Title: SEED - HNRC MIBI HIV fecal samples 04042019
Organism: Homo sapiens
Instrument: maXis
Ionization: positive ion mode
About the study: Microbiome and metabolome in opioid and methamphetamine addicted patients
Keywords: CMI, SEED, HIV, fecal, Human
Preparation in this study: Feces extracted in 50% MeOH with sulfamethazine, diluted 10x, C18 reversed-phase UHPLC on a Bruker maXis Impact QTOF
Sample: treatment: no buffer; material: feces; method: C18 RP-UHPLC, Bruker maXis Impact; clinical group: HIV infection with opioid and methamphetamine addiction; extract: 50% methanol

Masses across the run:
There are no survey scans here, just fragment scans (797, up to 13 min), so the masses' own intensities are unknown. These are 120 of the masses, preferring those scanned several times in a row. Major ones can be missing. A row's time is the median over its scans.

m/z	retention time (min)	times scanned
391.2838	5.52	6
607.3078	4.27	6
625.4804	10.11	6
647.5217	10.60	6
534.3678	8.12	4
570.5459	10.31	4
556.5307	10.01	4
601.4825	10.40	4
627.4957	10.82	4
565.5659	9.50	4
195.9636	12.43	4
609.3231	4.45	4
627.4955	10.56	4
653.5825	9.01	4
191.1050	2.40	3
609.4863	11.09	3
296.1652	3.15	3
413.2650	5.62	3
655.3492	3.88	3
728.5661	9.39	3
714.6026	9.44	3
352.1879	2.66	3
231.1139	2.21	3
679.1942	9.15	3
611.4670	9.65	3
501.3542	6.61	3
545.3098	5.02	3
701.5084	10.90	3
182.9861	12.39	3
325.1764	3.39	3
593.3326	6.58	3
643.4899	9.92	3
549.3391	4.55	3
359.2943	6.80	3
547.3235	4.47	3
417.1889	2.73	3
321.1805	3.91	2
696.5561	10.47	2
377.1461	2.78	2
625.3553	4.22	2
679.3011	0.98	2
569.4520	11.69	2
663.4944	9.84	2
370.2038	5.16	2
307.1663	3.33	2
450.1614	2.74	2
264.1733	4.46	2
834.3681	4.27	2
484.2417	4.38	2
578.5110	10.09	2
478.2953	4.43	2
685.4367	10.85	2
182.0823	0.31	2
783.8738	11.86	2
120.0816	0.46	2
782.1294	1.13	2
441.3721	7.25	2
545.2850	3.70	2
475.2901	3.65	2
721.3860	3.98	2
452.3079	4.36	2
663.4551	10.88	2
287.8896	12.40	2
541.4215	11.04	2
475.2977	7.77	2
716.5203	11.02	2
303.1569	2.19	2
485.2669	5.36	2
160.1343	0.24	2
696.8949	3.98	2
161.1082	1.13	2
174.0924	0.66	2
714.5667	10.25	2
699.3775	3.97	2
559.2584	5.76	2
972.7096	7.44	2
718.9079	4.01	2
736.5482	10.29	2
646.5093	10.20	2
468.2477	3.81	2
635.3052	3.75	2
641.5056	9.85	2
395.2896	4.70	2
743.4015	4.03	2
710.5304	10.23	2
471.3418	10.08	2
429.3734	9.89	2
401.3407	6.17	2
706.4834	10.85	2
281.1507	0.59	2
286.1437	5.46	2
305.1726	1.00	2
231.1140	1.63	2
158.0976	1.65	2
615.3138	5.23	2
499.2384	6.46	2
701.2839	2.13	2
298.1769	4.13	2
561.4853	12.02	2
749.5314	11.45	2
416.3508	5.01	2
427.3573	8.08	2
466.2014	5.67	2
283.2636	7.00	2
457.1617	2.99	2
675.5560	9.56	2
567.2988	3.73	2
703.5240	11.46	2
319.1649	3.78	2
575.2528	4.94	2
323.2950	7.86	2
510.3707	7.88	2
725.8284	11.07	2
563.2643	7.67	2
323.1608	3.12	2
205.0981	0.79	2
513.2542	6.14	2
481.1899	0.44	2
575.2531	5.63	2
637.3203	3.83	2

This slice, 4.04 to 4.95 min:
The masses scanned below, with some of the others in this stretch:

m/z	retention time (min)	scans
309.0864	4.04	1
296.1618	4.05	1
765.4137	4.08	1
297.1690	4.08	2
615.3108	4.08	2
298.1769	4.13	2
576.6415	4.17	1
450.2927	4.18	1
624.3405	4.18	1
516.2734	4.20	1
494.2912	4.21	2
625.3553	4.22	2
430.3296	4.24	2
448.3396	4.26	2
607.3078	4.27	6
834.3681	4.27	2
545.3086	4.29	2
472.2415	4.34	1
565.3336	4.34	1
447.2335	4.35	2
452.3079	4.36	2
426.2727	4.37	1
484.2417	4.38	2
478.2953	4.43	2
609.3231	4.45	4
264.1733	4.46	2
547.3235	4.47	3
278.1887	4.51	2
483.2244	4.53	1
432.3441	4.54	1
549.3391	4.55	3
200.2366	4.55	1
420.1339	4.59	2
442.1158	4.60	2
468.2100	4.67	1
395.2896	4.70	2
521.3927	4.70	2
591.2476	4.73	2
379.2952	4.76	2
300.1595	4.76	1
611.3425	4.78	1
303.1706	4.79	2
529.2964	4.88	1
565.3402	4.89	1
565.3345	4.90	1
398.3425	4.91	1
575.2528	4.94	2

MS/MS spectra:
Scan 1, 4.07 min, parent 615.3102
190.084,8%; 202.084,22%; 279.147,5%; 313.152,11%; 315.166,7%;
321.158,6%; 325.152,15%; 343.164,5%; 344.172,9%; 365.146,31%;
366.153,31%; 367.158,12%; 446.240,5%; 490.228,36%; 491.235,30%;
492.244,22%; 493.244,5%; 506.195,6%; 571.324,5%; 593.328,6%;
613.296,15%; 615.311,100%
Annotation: Ion C33H44N4NaO6+, likely [M+Na]+ of C33H44N4O6; structure open. Another ion of the same compound would help confirm this. Confidence 0.81.
Fragment ions:
615.311 precursor
571.324 C32H44N4NaO4+
344.172 C20H23N3NaO+

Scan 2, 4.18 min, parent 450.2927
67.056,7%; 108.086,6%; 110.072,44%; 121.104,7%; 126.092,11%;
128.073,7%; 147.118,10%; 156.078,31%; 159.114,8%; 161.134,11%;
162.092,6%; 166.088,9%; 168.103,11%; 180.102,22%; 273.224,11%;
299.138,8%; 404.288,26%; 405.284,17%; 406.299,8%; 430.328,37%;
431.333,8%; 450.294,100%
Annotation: Neutral losses: CH2O2 to 404.288. Small ions: 147.118 C11H15+, 128.073 C6H10NO2+, 67.056 C5H7+.

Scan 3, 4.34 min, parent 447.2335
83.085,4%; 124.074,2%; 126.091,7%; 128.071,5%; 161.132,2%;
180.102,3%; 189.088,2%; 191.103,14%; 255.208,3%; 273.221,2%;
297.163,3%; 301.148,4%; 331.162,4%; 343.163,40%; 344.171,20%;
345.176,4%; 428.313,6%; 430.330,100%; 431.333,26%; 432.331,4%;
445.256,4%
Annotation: Composition C23H36NaO7+; not identified further. A better scan would help confirm this. Much of the strong signal is not assigned to this ion.

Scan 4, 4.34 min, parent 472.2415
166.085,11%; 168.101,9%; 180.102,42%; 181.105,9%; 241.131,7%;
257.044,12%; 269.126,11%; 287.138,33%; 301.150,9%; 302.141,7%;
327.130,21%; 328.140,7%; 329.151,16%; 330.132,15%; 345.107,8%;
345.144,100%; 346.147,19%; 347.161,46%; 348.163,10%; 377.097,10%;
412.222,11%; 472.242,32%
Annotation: Ion C25H34N3O6+, likely [M+H]+ of C25H33N3O6; structure open. Confidence 0.84. Class: Tetrapyrroles and derivatives. A better scan would help confirm this.
Fragment ions:
472.242 precursor
412.222 C23H30N3O4+
347.161 C18H23N2O5+
345.144 C18H21N2O5+
345.107 C17H17N2O6+
330.132 C18H20NO5+
302.141 C17H20NO4+
287.138 C16H19N2O3+
257.044 C14H9O5+
180.102 C10H14NO2+
168.101 C9H14NO2+

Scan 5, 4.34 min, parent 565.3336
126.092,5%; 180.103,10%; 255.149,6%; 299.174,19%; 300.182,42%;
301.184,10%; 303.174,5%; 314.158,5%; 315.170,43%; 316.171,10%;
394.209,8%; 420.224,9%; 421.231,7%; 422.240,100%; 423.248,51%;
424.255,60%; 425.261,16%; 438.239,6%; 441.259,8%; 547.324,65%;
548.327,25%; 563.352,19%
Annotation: Tentative formulas, best first: C26H49N2O11+, score 0.18. Neutral losses: H2O to 547.324.

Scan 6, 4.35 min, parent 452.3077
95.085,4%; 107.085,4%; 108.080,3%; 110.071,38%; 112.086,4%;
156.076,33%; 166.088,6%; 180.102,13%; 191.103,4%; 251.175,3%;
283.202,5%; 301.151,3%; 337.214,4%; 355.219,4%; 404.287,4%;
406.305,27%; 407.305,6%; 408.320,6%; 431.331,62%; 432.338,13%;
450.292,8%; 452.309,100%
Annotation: Ion C24H42N3O5+, likely [M+H]+ of C24H41N3O5; structure open. A better scan would help confirm this. Confidence 0.70.
Fragment ions:
452.309 precursor
408.320 C23H42N3O3+
406.305 C23H40N3O3+
404.287 C23H38N3O3+
283.202 C15H27N2O3+
251.175 C14H23N2O2+
191.103 C7H15N2O4+
180.102 C10H14NO2+
166.088 C9H12NO2+
156.076 C6H10N3O2+
112.086 C5H10N3+
110.071 C5H8N3+
108.080 C7H10N+
107.085 C8H11+
95.085 C7H11+

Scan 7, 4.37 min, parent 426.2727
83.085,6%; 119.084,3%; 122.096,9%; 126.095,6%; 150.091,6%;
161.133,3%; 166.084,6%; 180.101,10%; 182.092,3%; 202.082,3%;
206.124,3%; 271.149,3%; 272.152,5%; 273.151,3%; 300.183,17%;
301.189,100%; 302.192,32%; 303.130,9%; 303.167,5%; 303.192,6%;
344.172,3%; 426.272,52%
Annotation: Ion formula probably C25H36N3O3+. Confidence 0.69.
Fragment ions:
426.272 precursor
301.189 C18H25N2O2+
180.101 C10H14NO2+
150.091 C9H12NO+
122.096 C8H12N+
83.085 C6H11+

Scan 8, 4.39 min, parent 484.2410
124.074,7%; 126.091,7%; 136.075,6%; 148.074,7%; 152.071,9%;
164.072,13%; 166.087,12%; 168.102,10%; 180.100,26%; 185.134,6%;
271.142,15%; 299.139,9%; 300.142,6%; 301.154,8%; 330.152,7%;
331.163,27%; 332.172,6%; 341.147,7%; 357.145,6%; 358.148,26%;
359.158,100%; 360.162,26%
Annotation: Composition C26H34N3O6+; not identified further. Confidence 0.96. Class: Tetrapyrroles and derivatives. A better scan would help confirm this.
Fragment ions:
359.158 C19H23N2O5+
358.148 C23H20NO3+
341.147 C19H21N2O4+
331.163 C18H23N2O4+
301.154 C17H21N2O3+
300.142 C14H22NO6+
299.139 C17H19N2O3+
185.134 C14H17+
168.102 C9H14NO2+
166.087 C9H12NO2+
164.072 C9H10NO2+
152.071 C8H10NO2+
136.075 C8H10NO+
126.091 C7H12NO+
124.074 C7H10NO+

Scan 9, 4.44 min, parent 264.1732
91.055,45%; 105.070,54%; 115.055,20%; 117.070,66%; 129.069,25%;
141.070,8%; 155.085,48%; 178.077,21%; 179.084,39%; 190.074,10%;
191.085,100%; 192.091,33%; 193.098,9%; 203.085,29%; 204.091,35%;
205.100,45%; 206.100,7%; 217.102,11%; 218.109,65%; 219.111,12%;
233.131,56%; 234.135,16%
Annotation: Composition C19H22N+; not identified further. Confidence 1.00. Class: Dibenzocycloheptenes.
Fragment ions:
233.131 C18H17+
205.100 C16H13+
191.085 C15H11+
179.084 C14H11+
155.085 C12H11+
141.070 C11H9+
129.069 C10H9+
117.070 C9H9+
115.055 C9H7+
105.070 C8H9+
91.055 C7H7+

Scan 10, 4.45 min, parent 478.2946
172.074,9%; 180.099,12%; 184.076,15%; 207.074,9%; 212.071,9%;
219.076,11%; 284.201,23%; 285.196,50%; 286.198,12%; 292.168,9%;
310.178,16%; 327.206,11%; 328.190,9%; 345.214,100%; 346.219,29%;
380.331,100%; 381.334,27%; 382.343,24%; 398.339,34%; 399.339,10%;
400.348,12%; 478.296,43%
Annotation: Ion formula probably C27H44NO4S+. A better scan would help confirm this. Confidence 0.64.
Fragment ions:
478.296 precursor
398.339 C27H44NO+
380.331 C27H42N+
328.190 C20H26NO3+
284.201 C19H26NO+
212.071 C13H10NO2+
184.076 C12H10NO+

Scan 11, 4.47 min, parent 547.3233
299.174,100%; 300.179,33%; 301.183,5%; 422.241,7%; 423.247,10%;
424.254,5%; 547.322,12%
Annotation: Ion C32H43N4O4+, likely [M+H]+ of C32H42N4O4; structure open. Confidence 0.80.
Fragment ions:
423.247 C29H31N2O+
422.241 C25H32N3O3+

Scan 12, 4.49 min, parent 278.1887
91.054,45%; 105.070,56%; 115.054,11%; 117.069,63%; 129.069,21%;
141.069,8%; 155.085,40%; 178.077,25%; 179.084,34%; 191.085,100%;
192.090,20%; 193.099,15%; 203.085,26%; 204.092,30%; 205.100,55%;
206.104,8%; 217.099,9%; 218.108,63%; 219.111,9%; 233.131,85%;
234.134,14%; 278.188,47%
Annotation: Composition C20H24N+; not identified further. Confidence 1.00. Class: Dibenzocycloheptenes.
Fragment ions:
278.188 precursor
233.131 C18H17+
205.100 C16H13+
191.085 C15H11+
179.084 C14H11+
155.085 C12H11+
141.069 C11H9+
129.069 C10H9+
117.069 C9H9+
115.054 C9H7+
105.070 C8H9+
91.054 C7H7+

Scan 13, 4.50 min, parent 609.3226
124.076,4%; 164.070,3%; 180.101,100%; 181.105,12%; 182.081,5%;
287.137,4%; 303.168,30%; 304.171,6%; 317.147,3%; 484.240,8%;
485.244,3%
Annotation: Ion C33H45N4O7+, likely [M+H]+ of C33H44N4O7; structure open. Confidence 0.81. Class: Tetrapyrroles and derivatives. A better scan would help confirm this.
Ranked candidates for C33H44N4O7 [M+H]+:
CCC1=C(C)C(Cc2[nH]c(Cc3[nH]c(CC4NC(=O)C(C)=C4CCO)c(C)c3CCC(=O)O)c(CCC(=O)O)c2C)NC1=O, p=0.25
CC=C1C(=O)NC(Cc2[nH]c(Cc3[nH]c(=CC4NC(=O)C(C)C4CC)c(=CO)c3CCC(=O)O)c(CCC(=O)O)c2C)C1C, p=0.03
CCC1C(=O)NC(Cc2[nH]c(Cc3[nH]c(C=C4NC(=O)C(C)C4CC)c(C)c3CCC(=O)O)c(CCC(=O)O)c2C)C1=CO, p=0.03
not listed, p=0.69
Fragment ions:
484.240 C26H34N3O6+
182.081 C9H12NO3+
180.101 C10H14NO2+
124.076 C7H10NO+

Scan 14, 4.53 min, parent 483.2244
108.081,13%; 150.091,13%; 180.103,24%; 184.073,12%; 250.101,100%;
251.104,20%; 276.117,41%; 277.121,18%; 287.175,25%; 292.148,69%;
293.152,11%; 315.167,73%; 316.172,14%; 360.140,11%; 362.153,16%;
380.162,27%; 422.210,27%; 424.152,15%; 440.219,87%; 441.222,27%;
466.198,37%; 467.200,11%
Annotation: [M+H]+ of C27H31FN2O5; best candidate, uncertain: CC(C)c1c(C(N)=O)c(-c2ccccc2)c(-c2ccc(F)cc2)n1CCC(O)CC(O)CC(=O)O. Confidence 0.68. Class: Pyrroles.
Ranked candidates:
CC(C)c1c(C(N)=O)c(-c2ccccc2)c(-c2ccc(F)cc2)n1CCC(O)CC(O)CC(=O)O as [M+H]+, p=0.68
CC(C)n1c(CCC(O)CC(O)CC(=O)O)c(-c2ccc(F)cc2)c(-c2ccccc2)c1C(N)=O as [M+H]+, p=0.04
CC(C)c1c(C(=O)O)c(-c2ccccc2)c(-c2ccc(F)cc2)n1CCC1CC(O)CC(=O)O1 as [M+NH4]+, p=0.04
not listed, p=0.24
Fragment ions:
424.152 C24H23FNO5+
315.167 C18H23N2O3+
276.117 C19H15FN+
250.101 C17H13FN+

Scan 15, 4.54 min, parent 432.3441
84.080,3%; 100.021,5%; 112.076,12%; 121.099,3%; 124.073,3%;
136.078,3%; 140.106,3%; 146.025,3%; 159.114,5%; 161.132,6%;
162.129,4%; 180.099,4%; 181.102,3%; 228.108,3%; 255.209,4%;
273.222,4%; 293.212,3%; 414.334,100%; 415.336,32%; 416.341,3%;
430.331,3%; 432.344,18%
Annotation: [M+H]+ of C27H45NO3; a weak lead is CC1CNC2C(C)C3C(CC4C5CCC6CC(O)CCC6(C)C5CCC43C)OC2(O)C1 or something close to it. Confidence 0.51. Class: Steroids and steroid derivatives.
Ranked candidates for C27H45NO3 [M+H]+:
CC1CNC2C(C)C3C(CC4C5CCC6CC(O)CCC6(C)C5CCC43C)OC2(O)C1, p=0.35
CC1CNC2(CC1O)OC1CC3C4CCC5CC(O)CCC5(C)C4CCC3(C)C1C2C, p=0.06
Peimine, CC1CCC2N(C1)CC1C3CC4C(CC(O)C5CC(O)CCC54C)C3CCC1C2(C)O, p=0.03
not listed, p=0.56
Fragment ions:
432.344 precursor
414.334 C27H44NO2+
161.132 C12H17+
112.076 C6H10NO+

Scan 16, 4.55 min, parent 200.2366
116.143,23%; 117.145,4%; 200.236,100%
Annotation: Composition C13H30N+; not identified further. Confidence 1.00. Class: Organonitrogen compounds.
Fragment ions:
200.236 precursor
116.143 C7H18N+

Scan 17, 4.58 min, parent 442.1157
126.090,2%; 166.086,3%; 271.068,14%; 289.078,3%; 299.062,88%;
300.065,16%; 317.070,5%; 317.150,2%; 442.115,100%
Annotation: [M+Na]+ of C20H19F2N3O5, probably Dolutegravir, CC1CCOC2Cn3cc(C(=O)NCc4ccc(F)cc4F)c(=O)c(O)c3C(=O)N12. Confidence 0.87. Class: Pyridines and derivatives.
Ranked candidates for C20H19F2N3O5 [M+Na]+:
Dolutegravir, CC1CCOC2Cn3cc(C(=O)NCc4ccc(F)cc4F)c(=O)c(O)c3C(=O)N12, p=0.87
not listed, p=0.13

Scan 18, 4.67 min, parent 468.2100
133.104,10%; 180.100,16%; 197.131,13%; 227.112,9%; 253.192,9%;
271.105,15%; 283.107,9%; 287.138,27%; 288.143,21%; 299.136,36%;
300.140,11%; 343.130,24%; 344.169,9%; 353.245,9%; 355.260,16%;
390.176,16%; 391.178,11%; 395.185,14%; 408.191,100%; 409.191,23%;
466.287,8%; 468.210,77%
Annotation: Ion formula probably C25H30N3O6+. A better scan would help confirm this. Confidence 0.64.
Fragment ions:
468.210 precursor
408.191 C23H26N3O4+
395.185 C24H27O5+
343.130 C18H19N2O5+
288.143 C13H22NO6+
287.138 C16H19N2O3+
283.107 C16H15N2O3+

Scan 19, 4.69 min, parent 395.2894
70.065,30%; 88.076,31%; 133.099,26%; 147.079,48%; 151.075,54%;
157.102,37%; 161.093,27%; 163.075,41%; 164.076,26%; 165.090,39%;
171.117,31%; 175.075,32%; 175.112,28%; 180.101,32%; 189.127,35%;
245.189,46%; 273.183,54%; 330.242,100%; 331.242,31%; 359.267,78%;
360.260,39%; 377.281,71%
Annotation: Ion formula probably C22H39N2O4+. A better scan would help confirm this. Confidence 0.68.
Fragment ions:
377.281 C22H37N2O3+
359.267 C22H35N2O2+
331.242 C20H31N2O2+
330.242 C21H32NO2+
273.183 C13H25N2O4+
189.127 C13H17O+
180.101 C10H14NO2+
175.112 C12H15O+
175.075 C11H11O2+
171.117 C13H15+
165.090 C10H13O2+
163.075 C10H11O2+
161.093 C6H13N2O3+
157.102 C12H13+
151.075 C9H11O2+
147.079 C10H11O+
88.076 C4H10NO+
70.065 C4H8N+

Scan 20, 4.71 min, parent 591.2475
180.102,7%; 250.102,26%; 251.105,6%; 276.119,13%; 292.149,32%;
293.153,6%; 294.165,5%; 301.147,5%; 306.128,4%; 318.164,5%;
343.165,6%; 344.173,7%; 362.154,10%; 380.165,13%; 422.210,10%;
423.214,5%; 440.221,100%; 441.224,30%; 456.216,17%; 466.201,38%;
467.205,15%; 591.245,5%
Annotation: Ion C33H36FN2O7+, likely [M+H]+ of C33H35FN2O7; structure open. Confidence 0.98. Class: Pyrroles.
Ranked candidates for C33H35FN2O7 [M+H]+:
CC(C)c1c(C(=O)Nc2ccc(O)cc2O)c(-c2ccccc2)c(-c2ccc(F)cc2)n1CCC(O)CC(O)CC(=O)O, p=0.19
CC(C)c1c(C(=O)Nc2ccc(O)c(O)c2)c(-c2ccccc2)c(-c2ccc(F)cc2)n1CCC(O)CC(O)CC(=O)O (in silico), p=0.10
not listed, p=0.71
Fragment ions:
591.245 precursor
344.173 C16H26NO7+
318.164 C22H21FN+
294.165 C20H21FN+
292.149 C20H19FN+
276.119 C19H15FN+
250.102 C17H13FN+

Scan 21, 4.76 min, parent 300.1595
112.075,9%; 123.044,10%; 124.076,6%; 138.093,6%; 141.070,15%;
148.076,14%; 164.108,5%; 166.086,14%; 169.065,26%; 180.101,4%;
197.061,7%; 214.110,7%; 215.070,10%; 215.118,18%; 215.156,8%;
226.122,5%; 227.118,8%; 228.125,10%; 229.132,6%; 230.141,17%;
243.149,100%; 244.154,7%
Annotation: Ion formula probably C18H22NO3+. Much of the strong signal is not assigned to this ion.

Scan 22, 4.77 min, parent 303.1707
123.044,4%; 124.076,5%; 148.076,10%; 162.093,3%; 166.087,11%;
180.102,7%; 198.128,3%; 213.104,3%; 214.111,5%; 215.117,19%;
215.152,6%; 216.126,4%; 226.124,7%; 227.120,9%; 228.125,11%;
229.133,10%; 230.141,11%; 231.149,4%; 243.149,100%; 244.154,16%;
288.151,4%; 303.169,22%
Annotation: [M+H]+ of C17H22N2O3; a weak lead is CCC1=C(C)C(=O)NC1=Cc1[nH]c(C)c(CCC(=O)O)c1C or something close to it. Confidence 0.51.
Ranked candidates for C17H22N2O3 [M+H]+:
CCC1=C(C)C(=O)NC1=Cc1[nH]c(C)c(CCC(=O)O)c1C, p=0.20
CCC1=C(CC)C(=Cc2[nH]cc(CCC(=O)O)c2C)NC1=O, p=0.04
CCC1=C(C)C(=O)NC1=Cc1cc(C)c(CCCC(=O)O)[nH]1, p=0.03
not listed, p=0.73
Fragment ions:
303.169 precursor
243.149 C15H19N2O+
229.133 C14H17N2O+
227.120 C14H15N2O+
226.124 C15H16NO+
215.117 C13H15N2O+
180.102 C10H14NO2+
166.087 C9H12NO2+
148.076 C9H10NO+
124.076 C7H10NO+

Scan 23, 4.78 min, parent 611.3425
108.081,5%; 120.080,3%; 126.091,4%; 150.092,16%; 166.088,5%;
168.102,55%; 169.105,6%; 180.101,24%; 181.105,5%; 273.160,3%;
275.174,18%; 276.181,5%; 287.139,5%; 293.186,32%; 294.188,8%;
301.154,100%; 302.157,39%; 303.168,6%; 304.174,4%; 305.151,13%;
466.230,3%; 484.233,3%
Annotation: Ion C33H47N4O7+, likely [M+H]+ of C33H46N4O7; structure open. Confidence 0.78. Class: Tetrapyrroles and derivatives. A better scan would help confirm this.
Fragment ions:
305.151 C16H21N2O4+
293.186 C16H25N2O3+
287.139 C16H19N2O3+
276.181 C13H26NO5+
180.101 C10H14NO2+
168.102 C9H14NO2+
166.088 C9H12NO2+
150.092 C9H12NO+
108.081 C7H10N+

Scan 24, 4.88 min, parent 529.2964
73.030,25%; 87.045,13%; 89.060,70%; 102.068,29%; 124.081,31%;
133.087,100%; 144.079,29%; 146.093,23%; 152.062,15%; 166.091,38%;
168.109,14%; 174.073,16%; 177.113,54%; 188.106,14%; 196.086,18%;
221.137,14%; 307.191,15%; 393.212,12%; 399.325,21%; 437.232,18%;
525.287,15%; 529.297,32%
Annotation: Small ions: 89.060 C4H9O2+, 87.045 C4H7O2+, 73.030 C3H5O2+. Commonly read as 89.060 (polyethylene glycol unit), though other structures fit.

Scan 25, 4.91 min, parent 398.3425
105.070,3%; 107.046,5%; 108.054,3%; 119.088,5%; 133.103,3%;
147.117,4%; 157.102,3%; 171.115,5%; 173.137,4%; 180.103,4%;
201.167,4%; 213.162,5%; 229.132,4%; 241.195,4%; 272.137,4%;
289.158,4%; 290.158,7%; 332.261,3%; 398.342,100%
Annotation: Ion formula probably C27H44NO+. A better scan would help confirm this.

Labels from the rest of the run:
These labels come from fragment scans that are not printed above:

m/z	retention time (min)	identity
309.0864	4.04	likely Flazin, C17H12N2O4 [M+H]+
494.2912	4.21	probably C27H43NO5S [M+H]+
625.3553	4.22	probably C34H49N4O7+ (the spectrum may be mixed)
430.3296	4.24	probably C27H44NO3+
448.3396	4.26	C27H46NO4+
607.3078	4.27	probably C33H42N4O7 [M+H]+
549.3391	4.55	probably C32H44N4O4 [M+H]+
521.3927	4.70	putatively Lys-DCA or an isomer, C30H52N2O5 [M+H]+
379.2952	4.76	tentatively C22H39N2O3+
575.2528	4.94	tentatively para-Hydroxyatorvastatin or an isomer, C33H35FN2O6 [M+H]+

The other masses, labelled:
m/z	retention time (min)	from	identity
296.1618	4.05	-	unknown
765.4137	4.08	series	probably an ethoxylated polymer, in a series 44.026 Da apart in neutral mass
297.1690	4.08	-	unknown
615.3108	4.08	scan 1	probably C33H44N4O6 [M+Na]+
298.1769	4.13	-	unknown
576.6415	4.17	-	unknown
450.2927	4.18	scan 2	unknown
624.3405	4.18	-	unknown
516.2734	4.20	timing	probably [M+Na]+ of the molecule that gives 494.2912 (C27H43NO5S)
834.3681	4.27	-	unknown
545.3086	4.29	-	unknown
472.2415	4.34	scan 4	probably C25H33N3O6 [M+H]+
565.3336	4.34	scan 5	unknown
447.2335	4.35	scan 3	probably C23H36NaO7+ (the spectrum may be mixed)
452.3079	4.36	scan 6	probably C24H41N3O5 [M+H]+
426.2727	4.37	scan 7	tentatively C25H36N3O3+
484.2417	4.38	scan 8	probably C26H34N3O6+
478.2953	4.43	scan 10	tentatively C27H44NO4S+
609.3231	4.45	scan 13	probably C33H44N4O7 [M+H]+
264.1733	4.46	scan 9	C19H22N+
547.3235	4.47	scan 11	probably C32H42N4O4 [M+H]+
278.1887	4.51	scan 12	C20H24N+
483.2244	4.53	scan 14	tentatively CC(C)c1c(C(N)=O)c(-c2ccccc2)c(-c2ccc(F)cc2)n1CCC(O)CC(O)CC(=O)O, C27H31FN2O5 [M+H]+
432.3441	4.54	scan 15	tentatively CC1CNC2C(C)C3C(CC4C5CCC6CC(O)CCC6(C)C5CCC43C)OC2(O)C1 or an isomer, C27H45NO3 [M+H]+
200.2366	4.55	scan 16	C13H30N+
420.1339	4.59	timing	probably [M+H]+ of the molecule that gives 442.1158 (likely Dolutegravir)
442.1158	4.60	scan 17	likely Dolutegravir, C20H19F2N3O5 [M+Na]+
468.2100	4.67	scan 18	tentatively C25H30N3O6+
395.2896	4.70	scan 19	tentatively C22H39N2O4+
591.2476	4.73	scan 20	probably C33H35FN2O7 [M+H]+
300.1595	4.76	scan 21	tentatively C18H22NO3+ (the spectrum may be mixed)
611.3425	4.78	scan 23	probably C33H46N4O7 [M+H]+
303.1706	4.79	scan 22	tentatively CCC1=C(C)C(=O)NC1=Cc1[nH]c(C)c(CCC(=O)O)c1C or an isomer, C17H22N2O3 [M+H]+
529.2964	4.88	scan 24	unknown
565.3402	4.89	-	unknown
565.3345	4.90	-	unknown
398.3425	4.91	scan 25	tentatively C27H44NO+

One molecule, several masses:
- At 4.21 min, 2 masses probably come from one molecule, C27H43NO5S: 494.2912 [M+H]+ and 516.2734 [M+Na]+.
- At 4.60 min, 2 masses probably come from one molecule, likely Dolutegravir (C20H19F2N3O5): 442.1158 [M+Na]+ and 420.1339 [M+H]+.